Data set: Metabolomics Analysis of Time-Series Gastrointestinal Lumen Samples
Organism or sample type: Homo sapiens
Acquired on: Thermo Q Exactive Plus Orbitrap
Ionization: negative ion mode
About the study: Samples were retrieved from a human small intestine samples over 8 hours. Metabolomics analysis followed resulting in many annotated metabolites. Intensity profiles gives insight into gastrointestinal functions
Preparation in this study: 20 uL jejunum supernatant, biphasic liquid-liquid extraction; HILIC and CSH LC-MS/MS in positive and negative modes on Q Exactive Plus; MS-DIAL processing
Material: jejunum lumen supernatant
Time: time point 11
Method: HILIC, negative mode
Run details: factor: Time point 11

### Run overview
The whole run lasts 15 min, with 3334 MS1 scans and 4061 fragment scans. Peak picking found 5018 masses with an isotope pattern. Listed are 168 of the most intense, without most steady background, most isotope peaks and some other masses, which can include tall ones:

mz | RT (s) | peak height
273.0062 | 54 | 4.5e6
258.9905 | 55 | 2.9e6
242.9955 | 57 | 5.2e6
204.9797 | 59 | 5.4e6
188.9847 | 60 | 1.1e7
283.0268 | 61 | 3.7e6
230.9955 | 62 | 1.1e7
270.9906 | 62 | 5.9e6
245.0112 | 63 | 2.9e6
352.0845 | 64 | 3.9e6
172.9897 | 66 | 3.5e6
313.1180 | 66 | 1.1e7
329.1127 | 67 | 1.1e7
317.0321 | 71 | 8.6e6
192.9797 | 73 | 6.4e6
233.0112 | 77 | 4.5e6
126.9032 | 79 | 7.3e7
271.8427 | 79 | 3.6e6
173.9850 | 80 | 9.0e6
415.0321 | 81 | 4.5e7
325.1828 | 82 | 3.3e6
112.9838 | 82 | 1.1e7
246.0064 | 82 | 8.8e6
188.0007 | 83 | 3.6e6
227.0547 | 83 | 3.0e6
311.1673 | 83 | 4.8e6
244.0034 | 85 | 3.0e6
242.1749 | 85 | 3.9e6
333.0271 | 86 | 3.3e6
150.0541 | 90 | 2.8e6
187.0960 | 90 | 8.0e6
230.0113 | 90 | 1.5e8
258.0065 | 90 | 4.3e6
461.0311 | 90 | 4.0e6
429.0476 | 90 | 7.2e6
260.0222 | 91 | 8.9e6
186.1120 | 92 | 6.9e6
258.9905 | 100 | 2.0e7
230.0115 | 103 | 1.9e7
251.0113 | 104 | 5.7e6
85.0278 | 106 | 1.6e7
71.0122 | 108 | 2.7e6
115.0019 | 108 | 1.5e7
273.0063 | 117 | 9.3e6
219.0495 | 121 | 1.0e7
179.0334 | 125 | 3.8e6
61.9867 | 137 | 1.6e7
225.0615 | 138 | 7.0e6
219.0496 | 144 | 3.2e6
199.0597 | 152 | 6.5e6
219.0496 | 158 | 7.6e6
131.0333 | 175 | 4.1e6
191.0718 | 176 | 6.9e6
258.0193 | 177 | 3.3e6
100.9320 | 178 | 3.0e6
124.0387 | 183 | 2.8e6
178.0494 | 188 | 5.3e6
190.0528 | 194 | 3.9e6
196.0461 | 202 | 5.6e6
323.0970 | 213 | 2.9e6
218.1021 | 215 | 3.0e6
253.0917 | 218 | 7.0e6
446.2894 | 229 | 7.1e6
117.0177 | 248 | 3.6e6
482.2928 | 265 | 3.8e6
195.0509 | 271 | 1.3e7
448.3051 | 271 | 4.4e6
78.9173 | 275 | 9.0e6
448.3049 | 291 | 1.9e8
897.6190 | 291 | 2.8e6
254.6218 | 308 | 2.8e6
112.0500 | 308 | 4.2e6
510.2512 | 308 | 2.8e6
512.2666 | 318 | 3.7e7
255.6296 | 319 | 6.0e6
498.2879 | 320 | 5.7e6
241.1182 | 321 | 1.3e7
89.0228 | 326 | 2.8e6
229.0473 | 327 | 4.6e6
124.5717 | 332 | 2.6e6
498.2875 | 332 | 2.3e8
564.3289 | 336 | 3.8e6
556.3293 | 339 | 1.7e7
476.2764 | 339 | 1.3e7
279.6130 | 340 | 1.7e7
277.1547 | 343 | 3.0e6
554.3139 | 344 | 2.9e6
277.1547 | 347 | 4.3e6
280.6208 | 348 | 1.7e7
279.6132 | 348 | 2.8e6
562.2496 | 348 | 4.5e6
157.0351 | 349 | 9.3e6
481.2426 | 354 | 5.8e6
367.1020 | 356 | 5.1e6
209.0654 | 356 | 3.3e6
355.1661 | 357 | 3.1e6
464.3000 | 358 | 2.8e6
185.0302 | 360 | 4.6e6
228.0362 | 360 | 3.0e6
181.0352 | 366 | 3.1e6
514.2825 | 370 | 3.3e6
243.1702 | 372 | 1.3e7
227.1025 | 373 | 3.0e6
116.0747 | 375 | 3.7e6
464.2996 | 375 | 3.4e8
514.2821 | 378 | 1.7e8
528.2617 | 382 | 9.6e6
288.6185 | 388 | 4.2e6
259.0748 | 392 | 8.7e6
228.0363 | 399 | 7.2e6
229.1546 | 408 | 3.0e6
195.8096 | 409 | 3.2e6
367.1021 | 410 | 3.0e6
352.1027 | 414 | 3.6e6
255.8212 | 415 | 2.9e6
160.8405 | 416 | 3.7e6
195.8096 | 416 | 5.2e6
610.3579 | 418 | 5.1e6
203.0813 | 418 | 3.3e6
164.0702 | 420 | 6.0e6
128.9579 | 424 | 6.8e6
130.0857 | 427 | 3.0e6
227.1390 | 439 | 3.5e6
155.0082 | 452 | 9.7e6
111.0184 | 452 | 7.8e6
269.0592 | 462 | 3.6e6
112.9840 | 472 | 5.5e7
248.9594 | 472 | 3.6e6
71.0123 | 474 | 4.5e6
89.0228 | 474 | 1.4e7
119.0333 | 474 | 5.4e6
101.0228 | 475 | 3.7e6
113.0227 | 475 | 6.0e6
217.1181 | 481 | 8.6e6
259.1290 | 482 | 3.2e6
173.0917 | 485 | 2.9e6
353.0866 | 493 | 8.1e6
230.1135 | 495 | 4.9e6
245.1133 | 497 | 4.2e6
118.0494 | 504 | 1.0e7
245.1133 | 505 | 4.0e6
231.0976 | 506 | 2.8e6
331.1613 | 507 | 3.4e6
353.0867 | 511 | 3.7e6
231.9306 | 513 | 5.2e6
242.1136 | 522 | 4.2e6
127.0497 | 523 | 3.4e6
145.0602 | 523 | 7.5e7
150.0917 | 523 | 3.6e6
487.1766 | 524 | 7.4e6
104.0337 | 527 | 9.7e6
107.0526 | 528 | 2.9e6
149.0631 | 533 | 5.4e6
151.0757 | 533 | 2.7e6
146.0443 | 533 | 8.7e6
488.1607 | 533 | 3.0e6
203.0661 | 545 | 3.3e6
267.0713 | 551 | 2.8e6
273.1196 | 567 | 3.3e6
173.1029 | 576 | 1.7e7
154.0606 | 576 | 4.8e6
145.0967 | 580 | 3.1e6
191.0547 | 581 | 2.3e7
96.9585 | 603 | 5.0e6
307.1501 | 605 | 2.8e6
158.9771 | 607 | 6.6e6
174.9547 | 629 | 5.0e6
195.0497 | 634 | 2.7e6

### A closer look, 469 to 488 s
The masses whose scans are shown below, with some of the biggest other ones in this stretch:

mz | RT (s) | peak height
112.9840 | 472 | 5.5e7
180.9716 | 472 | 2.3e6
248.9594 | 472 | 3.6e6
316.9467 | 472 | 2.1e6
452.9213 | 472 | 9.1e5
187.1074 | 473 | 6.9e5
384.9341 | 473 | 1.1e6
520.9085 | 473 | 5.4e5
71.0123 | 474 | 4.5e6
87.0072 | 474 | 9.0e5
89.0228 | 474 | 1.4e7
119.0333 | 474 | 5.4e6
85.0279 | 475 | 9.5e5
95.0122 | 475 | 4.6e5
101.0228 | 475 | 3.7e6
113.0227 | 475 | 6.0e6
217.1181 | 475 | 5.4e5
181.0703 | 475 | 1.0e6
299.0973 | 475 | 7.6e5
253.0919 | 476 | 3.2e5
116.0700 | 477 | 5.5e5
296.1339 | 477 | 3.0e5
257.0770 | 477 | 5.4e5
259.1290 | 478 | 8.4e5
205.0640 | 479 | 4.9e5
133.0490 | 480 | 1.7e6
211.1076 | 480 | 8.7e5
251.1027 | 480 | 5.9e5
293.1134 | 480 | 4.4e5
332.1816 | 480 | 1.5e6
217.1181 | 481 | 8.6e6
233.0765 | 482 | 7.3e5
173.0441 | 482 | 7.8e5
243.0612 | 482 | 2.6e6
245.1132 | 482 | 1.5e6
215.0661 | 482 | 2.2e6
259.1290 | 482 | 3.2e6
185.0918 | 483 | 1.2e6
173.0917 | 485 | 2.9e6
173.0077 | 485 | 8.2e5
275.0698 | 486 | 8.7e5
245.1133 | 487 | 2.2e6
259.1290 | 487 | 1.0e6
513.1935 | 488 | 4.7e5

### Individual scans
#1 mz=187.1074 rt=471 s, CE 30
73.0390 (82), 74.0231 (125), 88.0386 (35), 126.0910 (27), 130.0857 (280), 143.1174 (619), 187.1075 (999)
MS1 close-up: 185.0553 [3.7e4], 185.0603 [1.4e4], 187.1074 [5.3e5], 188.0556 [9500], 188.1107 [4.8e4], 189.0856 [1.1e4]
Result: Ion formula C8H15N2O3-; adduct and structure open. Likely class: Carboxylic acids and derivatives.
Assigned peaks: 73.0390 C2H5N2O- | 74.0231 C2H4NO2- | 88.0386 C3H6NO2- (loss of C5H9NO) | 126.0910 C7H12NO- (loss of CH3NO2) | 130.0857 C6H12NO2- (loss of C2H3NO) | 143.1174 C7H15N2O- (loss of CO2) | 187.1075 C8H15N2O3- precursor

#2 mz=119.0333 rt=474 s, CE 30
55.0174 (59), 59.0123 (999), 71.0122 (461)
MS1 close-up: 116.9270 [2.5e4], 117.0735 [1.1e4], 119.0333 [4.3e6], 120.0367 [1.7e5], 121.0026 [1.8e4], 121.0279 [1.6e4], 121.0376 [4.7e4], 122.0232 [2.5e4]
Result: Ion formula C4H7O4-; adduct and structure open.
Assigned peaks: 55.0174 C3H3O- (loss of CH2O2 + H2O) | 59.0123 C2H3O2- (loss of C2H4O2) | 71.0122 C3H3O2- (loss of CH4O2)

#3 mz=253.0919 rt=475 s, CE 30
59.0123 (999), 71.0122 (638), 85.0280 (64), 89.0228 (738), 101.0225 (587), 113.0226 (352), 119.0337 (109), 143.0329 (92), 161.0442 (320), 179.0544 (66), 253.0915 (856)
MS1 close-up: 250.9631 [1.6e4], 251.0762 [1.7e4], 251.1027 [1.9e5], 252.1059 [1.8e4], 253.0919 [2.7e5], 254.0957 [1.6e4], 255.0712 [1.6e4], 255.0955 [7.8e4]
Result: Tentatively OCC(O)COC1OC(CO)C(O)C(O)C1O or a related isomer (C9H18O8, [M-H]-). Likely class: Glycerolipids.
Assigned peaks: 59.0123 C2H3O2- | 71.0122 C3H3O2- | 85.0280 C4H5O2- | 89.0228 C3H5O3- | 101.0225 C4H5O3- | 113.0226 C5H5O3- | 119.0337 C4H7O4- | 143.0329 C6H7O4- | 161.0442 C6H9O5- (loss of C3H8O3) | 179.0544 C6H11O6- (loss of C3H6O2) | 253.0915 C9H17O8- precursor

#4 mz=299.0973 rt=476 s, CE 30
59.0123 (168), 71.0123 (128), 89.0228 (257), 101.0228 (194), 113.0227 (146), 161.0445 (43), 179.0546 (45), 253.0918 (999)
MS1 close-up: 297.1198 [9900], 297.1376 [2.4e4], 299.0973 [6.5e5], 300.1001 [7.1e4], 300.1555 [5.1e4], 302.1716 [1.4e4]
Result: Appears at about the same time as scan 3, and the two masses fit one molecule, C9H18O8, as [M-H]- there and [M+HCOO]- here. The ion is then C10H19O10-.
Assigned peaks: 59.0123 C2H3O2- | 71.0123 C3H3O2- | 89.0228 C3H5O3- | 101.0228 C4H5O3- | 113.0227 C5H5O3- | 161.0445 C6H9O5- | 179.0546 C6H11O6- | 253.0918 C9H17O8- (loss of CH2O2)

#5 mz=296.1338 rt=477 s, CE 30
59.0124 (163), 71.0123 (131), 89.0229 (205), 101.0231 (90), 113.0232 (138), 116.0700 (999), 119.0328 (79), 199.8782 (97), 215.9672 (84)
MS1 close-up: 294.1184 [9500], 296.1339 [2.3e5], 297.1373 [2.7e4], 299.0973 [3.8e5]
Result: Ion formula probably C11H22NO8-.
Assigned peaks: 59.0124 C2H3O2- | 71.0123 C3H3O2- | 89.0229 C3H5O3- | 101.0231 C4H5O3- | 113.0232 C5H5O3- | 116.0700 C5H10NO2- | 119.0328 C4H7O4-

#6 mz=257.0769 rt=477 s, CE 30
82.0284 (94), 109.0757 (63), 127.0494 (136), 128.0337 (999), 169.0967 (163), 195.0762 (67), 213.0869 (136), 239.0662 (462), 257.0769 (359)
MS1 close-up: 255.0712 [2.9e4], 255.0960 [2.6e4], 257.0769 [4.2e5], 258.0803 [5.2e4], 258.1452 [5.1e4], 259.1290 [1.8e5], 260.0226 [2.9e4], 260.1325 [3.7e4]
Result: Ion formula C10H13N2O6-; adduct and structure open. Likely class: Carboxylic acids and derivatives.
Assigned peaks: 82.0284 C4H4NO- | 109.0757 C6H9N2- | 127.0494 C5H7N2O2- | 128.0337 C5H6NO3- | 169.0967 C8H13N2O2- (loss of C2O4) | 195.0762 C9H11N2O3- (loss of CH2O3) | 213.0869 C9H13N2O4- (loss of CO2) | 239.0662 C10H11N2O5- (loss of H2O) | 257.0769 C10H13N2O6- precursor

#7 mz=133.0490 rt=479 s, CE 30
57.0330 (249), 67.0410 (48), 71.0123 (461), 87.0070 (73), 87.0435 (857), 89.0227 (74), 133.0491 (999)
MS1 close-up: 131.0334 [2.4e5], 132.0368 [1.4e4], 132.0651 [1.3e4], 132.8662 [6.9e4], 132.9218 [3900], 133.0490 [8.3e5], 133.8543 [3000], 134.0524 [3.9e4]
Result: Ion formula C5H9O4-; adduct and structure open.
Assigned peaks: 57.0330 C3H5O- (loss of C2H4O3) | 71.0123 C3H3O2- (loss of C2H6O2) | 87.0070 C3H3O3- (loss of C2H6O) | 87.0435 C4H7O2- (loss of CH2O2) | 89.0227 C3H5O3- (loss of C2H4O) | 133.0491 C5H9O4- precursor

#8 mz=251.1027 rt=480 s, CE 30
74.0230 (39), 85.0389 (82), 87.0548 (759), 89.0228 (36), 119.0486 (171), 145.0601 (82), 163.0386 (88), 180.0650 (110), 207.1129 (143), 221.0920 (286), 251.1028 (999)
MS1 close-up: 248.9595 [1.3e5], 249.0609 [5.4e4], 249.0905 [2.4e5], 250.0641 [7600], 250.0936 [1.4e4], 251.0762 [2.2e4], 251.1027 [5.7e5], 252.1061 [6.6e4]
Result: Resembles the [M-H]- spectrum of Val-Tyr (CC(C)C(N)C(=O)NC(Cc1ccc(O)cc1)C(=O)O, m/z 279.1350); the precursor differs by -C2H4. (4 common, 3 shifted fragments) Ion C12H15N2O4-, neutral C12H16N2O4. The link is tentative.
Assigned peaks: 74.0230 C2H4NO2- | 87.0548 C3H7N2O- | 119.0486 C8H7O- | 145.0601 C5H9N2O3- | 163.0386 C9H7O3- (loss of C3H8N2O) | 180.0650 C9H10NO3- (loss of C3H5NO) | 207.1129 C11H15N2O2- (loss of CO2) | 251.1028 C12H15N2O4- precursor

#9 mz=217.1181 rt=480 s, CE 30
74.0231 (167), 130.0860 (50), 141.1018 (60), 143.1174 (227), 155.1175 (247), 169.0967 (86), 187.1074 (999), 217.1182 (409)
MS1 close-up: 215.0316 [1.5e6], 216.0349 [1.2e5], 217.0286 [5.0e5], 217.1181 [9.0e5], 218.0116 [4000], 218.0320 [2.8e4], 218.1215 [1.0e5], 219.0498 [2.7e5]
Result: Likely formula C9H18N2O4 ([M-H]-, ion C9H17N2O4-). Likely class: Carboxylic acids and derivatives.
Assigned peaks: 74.0231 C2H4NO2- | 130.0860 C6H12NO2- (loss of C3H5NO2) | 141.1018 C7H13N2O- (loss of C2H4O3) | 143.1174 C7H15N2O- (loss of C2H2O3) | 155.1175 C8H15N2O- (loss of CH2O3) | 169.0967 C8H13N2O2- (loss of CH4O2) | 187.1074 C8H15N2O3- (loss of CH2O) | 217.1182 C9H17N2O4- precursor
Ranked candidates for C9H18N2O4 [M-H]-: Leu-Ser, CC(C)CC(N)C(=O)NC(CO)C(=O)O 0.16 | isoleucylserine, CCC(C)C(N)C(=O)NC(CO)C(=O)O 0.11 | something else 0.73

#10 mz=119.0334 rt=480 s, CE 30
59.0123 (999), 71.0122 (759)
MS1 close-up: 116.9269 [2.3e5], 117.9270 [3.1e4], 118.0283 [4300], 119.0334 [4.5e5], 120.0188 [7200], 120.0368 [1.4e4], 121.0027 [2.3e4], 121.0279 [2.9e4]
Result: Ion formula C4H7O4-; adduct and structure open.
Assigned peaks: 59.0123 C2H3O2- (loss of C2H4O2) | 71.0122 C3H3O2- (loss of CH4O2)

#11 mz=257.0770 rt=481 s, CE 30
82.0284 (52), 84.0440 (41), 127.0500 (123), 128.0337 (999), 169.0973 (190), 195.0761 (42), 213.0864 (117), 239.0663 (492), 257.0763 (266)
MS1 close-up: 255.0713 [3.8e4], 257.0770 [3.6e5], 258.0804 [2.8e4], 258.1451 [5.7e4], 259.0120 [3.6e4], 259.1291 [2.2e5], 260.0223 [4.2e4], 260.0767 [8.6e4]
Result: Ion formula C10H13N2O6-; adduct and structure open. Likely class: Carboxylic acids and derivatives.
Assigned peaks: 82.0284 C4H4NO- | 84.0440 C4H6NO- | 127.0500 C5H7N2O2- | 128.0337 C5H6NO3- | 169.0973 C8H13N2O2- (loss of C2O4) | 195.0761 C9H11N2O3- (loss of CH2O3) | 213.0864 C9H13N2O4- (loss of CO2) | 239.0663 C10H11N2O5- (loss of H2O) | 257.0763 C10H13N2O6- precursor

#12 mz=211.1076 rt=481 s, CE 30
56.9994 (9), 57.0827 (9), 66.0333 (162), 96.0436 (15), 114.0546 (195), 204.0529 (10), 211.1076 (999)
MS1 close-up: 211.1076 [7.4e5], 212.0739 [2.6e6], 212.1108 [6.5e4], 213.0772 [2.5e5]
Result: Likely formula C10H16N2O3 ([M-H]-, ion C10H15N2O3-). Likely class: Carboxylic acids and derivatives.
Assigned peaks: 66.0333 C4H4N- | 96.0436 C5H6NO- | 114.0546 C5H8NO2- (loss of C5H7NO) | 211.1076 C10H15N2O3- precursor
Ranked candidates for C10H16N2O3 [M-H]-: Pro-Pro, O=C(O)C1CCCN1C(=O)C1CCCN1 0.46 | something else 0.54

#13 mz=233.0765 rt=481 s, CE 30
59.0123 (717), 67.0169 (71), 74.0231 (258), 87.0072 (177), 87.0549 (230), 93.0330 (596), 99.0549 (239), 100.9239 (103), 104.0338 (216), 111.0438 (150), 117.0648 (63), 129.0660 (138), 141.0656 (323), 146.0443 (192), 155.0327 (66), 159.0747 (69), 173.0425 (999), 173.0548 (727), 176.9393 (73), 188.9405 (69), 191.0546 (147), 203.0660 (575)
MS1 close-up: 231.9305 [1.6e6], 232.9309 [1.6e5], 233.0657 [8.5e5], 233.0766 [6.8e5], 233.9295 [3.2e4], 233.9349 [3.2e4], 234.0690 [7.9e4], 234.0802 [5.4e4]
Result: Ion formula probably C8H13N2O6-. Another ion of the same compound would help confirm this. The spectrum may be mixed.
Assigned peaks: 59.0123 C2H3O2- | 74.0231 C2H4NO2- | 87.0072 C3H3O3- | 87.0549 C3H7N2O- | 93.0330 C6H5O- | 99.0549 C4H7N2O- | 104.0338 C3H6NO3- | 111.0438 C6H7O2- | 117.0648 C4H9N2O2- | 129.0660 C5H9N2O2- | 141.0656 C6H9N2O2- (loss of C2H4O4) | 146.0443 C5H8NO4- (loss of C3H5NO2) | 155.0327 C7H7O4- (loss of CH6N2O2) | 159.0747 C6H11N2O3- (loss of C2H2O3) | 173.0425 C7H9O5- (loss of CH4N2O) | 173.0548 C6H9N2O4- (loss of C2H4O2) | 191.0546 C7H11O6- (loss of CH2N2) | 203.0660 C7H11N2O5- (loss of CH2O)

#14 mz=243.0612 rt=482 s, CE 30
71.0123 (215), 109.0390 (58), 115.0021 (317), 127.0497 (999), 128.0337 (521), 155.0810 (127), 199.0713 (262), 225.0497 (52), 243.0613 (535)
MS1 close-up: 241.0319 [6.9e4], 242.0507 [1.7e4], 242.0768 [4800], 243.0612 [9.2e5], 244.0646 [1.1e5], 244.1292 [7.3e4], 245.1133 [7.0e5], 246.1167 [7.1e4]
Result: Ion formula C9H11N2O6-; adduct and structure open. Likely class: Peptidomimetics.
Assigned peaks: 71.0123 C3H3O2- | 109.0390 C5H5N2O- | 115.0021 C4H3O4- | 127.0497 C5H7N2O2- | 128.0337 C5H6NO3- | 155.0810 C7H11N2O2- (loss of C2O4) | 199.0713 C8H11N2O4- (loss of CO2) | 225.0497 C9H9N2O5- (loss of H2O) | 243.0613 C9H11N2O6- precursor

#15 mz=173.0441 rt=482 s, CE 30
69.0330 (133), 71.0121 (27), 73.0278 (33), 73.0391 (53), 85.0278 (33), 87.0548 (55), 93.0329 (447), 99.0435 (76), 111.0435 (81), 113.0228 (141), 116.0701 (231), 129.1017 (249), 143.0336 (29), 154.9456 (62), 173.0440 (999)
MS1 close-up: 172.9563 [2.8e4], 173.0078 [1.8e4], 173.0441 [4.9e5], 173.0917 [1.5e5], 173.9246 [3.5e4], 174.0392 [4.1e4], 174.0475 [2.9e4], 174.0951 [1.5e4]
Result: Ion formula C7H9O5-; adduct and structure open.
Assigned peaks: 69.0330 C4H5O- | 71.0121 C3H3O2- | 73.0278 C3H5O2- | 85.0278 C4H5O2- (loss of C3H4O3) | 93.0329 C6H5O- (loss of CH4O4) | 99.0435 C5H7O2- (loss of C2H2O3) | 111.0435 C6H7O2- (loss of CH2O3) | 113.0228 C5H5O3- (loss of C2H4O2) | 143.0336 C6H7O4- (loss of CH2O) | 173.0440 C7H9O5- precursor

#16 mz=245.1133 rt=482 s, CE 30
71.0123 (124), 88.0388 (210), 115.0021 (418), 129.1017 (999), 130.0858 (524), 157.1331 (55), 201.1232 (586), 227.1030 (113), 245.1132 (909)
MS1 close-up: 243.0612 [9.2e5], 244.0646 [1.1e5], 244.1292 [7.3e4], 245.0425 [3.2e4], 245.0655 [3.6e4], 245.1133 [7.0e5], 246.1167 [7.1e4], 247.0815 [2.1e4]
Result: Ion formula C10H17N2O5-; adduct and structure open. Likely class: Carboxylic acids and derivatives.
Assigned peaks: 71.0123 C3H3O2- | 88.0388 C3H6NO2- | 115.0021 C4H3O4- | 129.1017 C6H13N2O- | 130.0858 C6H12NO2- | 157.1331 C8H17N2O- (loss of C2O4) | 201.1232 C9H17N2O3- (loss of CO2) | 227.1030 C10H15N2O4- (loss of H2O) | 245.1132 C10H17N2O5- precursor

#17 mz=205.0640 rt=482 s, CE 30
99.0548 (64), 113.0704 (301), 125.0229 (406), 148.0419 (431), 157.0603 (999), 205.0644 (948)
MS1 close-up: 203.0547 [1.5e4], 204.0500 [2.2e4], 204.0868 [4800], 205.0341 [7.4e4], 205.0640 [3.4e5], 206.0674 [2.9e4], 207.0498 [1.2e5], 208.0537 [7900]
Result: Glycylmethionine, CSCCC(NC(=O)CN)C(=O)O or a close isomer (C7H14N2O3S, [M-H]-). Likely class: Carboxylic acids and derivatives.
Assigned peaks: 99.0548 C4H7N2O- | 113.0704 C5H9N2O- (loss of C2H4O2S) | 125.0229 C6H5O3- | 148.0419 C5H10NO2S- (loss of C2H3NO) | 157.0603 C6H9N2O3- (loss of CH4S) | 205.0644 C7H13N2O3S- precursor

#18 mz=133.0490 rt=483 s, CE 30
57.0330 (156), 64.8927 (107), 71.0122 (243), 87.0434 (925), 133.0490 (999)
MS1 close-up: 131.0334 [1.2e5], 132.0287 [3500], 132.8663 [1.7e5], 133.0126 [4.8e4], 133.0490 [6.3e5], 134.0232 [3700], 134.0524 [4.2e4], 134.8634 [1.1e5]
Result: Ion formula C5H9O4-; adduct and structure open.
Assigned peaks: 57.0330 C3H5O- (loss of C2H4O3) | 71.0122 C3H3O2- (loss of C2H6O2) | 87.0434 C4H7O2- (loss of CH2O2) | 133.0490 C5H9O4- precursor

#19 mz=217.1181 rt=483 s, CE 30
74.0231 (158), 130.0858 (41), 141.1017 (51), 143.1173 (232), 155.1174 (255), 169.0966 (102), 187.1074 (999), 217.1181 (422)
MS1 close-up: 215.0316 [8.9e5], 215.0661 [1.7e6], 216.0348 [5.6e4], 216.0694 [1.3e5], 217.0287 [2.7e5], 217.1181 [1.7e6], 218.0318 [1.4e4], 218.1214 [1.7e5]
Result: Likely formula C9H18N2O4 ([M-H]-, ion C9H17N2O4-). Likely class: Carboxylic acids and derivatives.
Assigned peaks: 74.0231 C2H4NO2- | 130.0858 C6H12NO2- (loss of C3H5NO2) | 141.1017 C7H13N2O- (loss of C2H4O3) | 143.1173 C7H15N2O- (loss of C2H2O3) | 155.1174 C8H15N2O- (loss of CH2O3) | 169.0966 C8H13N2O2- (loss of CH4O2) | 187.1074 C8H15N2O3- (loss of CH2O) | 217.1181 C9H17N2O4- precursor
Ranked candidates for C9H18N2O4 [M-H]-: Leu-Ser, CC(C)CC(N)C(=O)NC(CO)C(=O)O 0.16 | isoleucylserine, CCC(C)C(N)C(=O)NC(CO)C(=O)O 0.11 | something else 0.73

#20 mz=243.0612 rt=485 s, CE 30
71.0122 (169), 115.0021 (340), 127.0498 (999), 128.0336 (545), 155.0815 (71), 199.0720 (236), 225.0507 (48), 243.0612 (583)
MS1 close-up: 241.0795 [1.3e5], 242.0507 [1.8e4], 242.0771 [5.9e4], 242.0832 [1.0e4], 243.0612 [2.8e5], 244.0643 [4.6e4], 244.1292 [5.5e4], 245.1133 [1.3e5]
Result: Ion formula C9H11N2O6-; adduct and structure open. Likely class: Peptidomimetics.
Assigned peaks: 71.0122 C3H3O2- | 115.0021 C4H3O4- | 127.0498 C5H7N2O2- | 128.0336 C5H6NO3- | 155.0815 C7H11N2O2- (loss of C2O4) | 199.0720 C8H11N2O4- (loss of CO2) | 225.0507 C9H9N2O5- (loss of H2O) | 243.0612 C9H11N2O6- precursor

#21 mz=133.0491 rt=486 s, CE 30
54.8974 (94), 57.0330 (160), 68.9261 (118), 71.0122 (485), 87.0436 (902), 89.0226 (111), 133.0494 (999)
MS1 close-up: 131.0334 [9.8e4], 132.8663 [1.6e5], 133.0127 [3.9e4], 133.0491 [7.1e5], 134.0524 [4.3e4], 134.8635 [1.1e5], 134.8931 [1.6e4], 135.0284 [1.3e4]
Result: Ion formula C5H9O4-; adduct and structure open.
Assigned peaks: 57.0330 C3H5O- (loss of C2H4O3) | 71.0122 C3H3O2- (loss of C2H6O2) | 87.0436 C4H7O2- (loss of CH2O2) | 89.0226 C3H5O3- (loss of C2H4O) | 133.0494 C5H9O4- precursor

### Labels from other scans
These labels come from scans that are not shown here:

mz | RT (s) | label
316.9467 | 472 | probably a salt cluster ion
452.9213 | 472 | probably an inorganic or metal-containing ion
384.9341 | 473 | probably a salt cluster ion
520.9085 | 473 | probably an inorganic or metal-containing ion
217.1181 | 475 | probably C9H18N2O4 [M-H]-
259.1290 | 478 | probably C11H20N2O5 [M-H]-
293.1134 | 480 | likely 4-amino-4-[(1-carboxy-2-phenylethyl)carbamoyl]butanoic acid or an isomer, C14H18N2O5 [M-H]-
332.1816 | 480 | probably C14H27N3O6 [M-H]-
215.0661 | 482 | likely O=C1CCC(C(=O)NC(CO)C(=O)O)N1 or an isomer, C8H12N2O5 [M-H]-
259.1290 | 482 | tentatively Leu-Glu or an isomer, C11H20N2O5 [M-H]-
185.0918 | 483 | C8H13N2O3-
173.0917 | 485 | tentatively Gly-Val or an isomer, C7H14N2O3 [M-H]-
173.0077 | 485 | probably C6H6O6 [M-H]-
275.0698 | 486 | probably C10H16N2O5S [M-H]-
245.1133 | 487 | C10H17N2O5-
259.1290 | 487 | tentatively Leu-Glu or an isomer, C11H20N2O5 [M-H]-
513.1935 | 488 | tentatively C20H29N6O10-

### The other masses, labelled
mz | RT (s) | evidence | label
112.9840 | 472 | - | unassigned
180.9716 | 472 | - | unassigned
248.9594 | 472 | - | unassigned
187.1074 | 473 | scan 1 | C8H15N2O3-
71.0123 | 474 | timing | probably an in-source fragment of the molecule that gives 119.0333 (C4H7O4-)
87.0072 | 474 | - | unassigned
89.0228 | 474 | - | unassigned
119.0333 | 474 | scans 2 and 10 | C4H7O4-
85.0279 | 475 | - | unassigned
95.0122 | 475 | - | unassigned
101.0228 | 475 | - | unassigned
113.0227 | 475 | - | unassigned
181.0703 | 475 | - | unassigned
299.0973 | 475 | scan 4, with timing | probably [M+HCOO]- of the molecule that gives 253.0919 (tentatively OCC(O)COC1OC(CO)C(O)C(O)C1O or an isomer)
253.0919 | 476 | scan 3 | tentatively OCC(O)COC1OC(CO)C(O)C(O)C1O or an isomer, C9H18O8 [M-H]-
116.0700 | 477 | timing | probably an in-source fragment of the molecule that gives 296.1339 (tentatively C11H22NO8-)
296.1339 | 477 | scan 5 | tentatively C11H22NO8-
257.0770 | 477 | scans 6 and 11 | C10H13N2O6-
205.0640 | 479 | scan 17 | Glycylmethionine or an isomer, C7H14N2O3S [M-H]-
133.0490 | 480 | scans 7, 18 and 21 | C5H9O4-
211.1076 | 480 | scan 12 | probably C10H16N2O3 [M-H]-
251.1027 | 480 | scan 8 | probably C12H16N2O4 [M-H]-
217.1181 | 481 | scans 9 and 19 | probably C9H18N2O4 [M-H]-
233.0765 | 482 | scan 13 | tentatively C8H13N2O6- (the spectrum may be mixed)
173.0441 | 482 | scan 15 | C7H9O5-
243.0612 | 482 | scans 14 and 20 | C9H11N2O6-
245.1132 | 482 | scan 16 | C10H17N2O5-

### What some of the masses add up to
- At 476 s, 2 masses probably come from one molecule, tentatively OCC(O)COC1OC(CO)C(O)C(O)C1O or an isomer (C9H18O8): 253.0919 [M-H]- and 299.0973 [M+HCOO]-.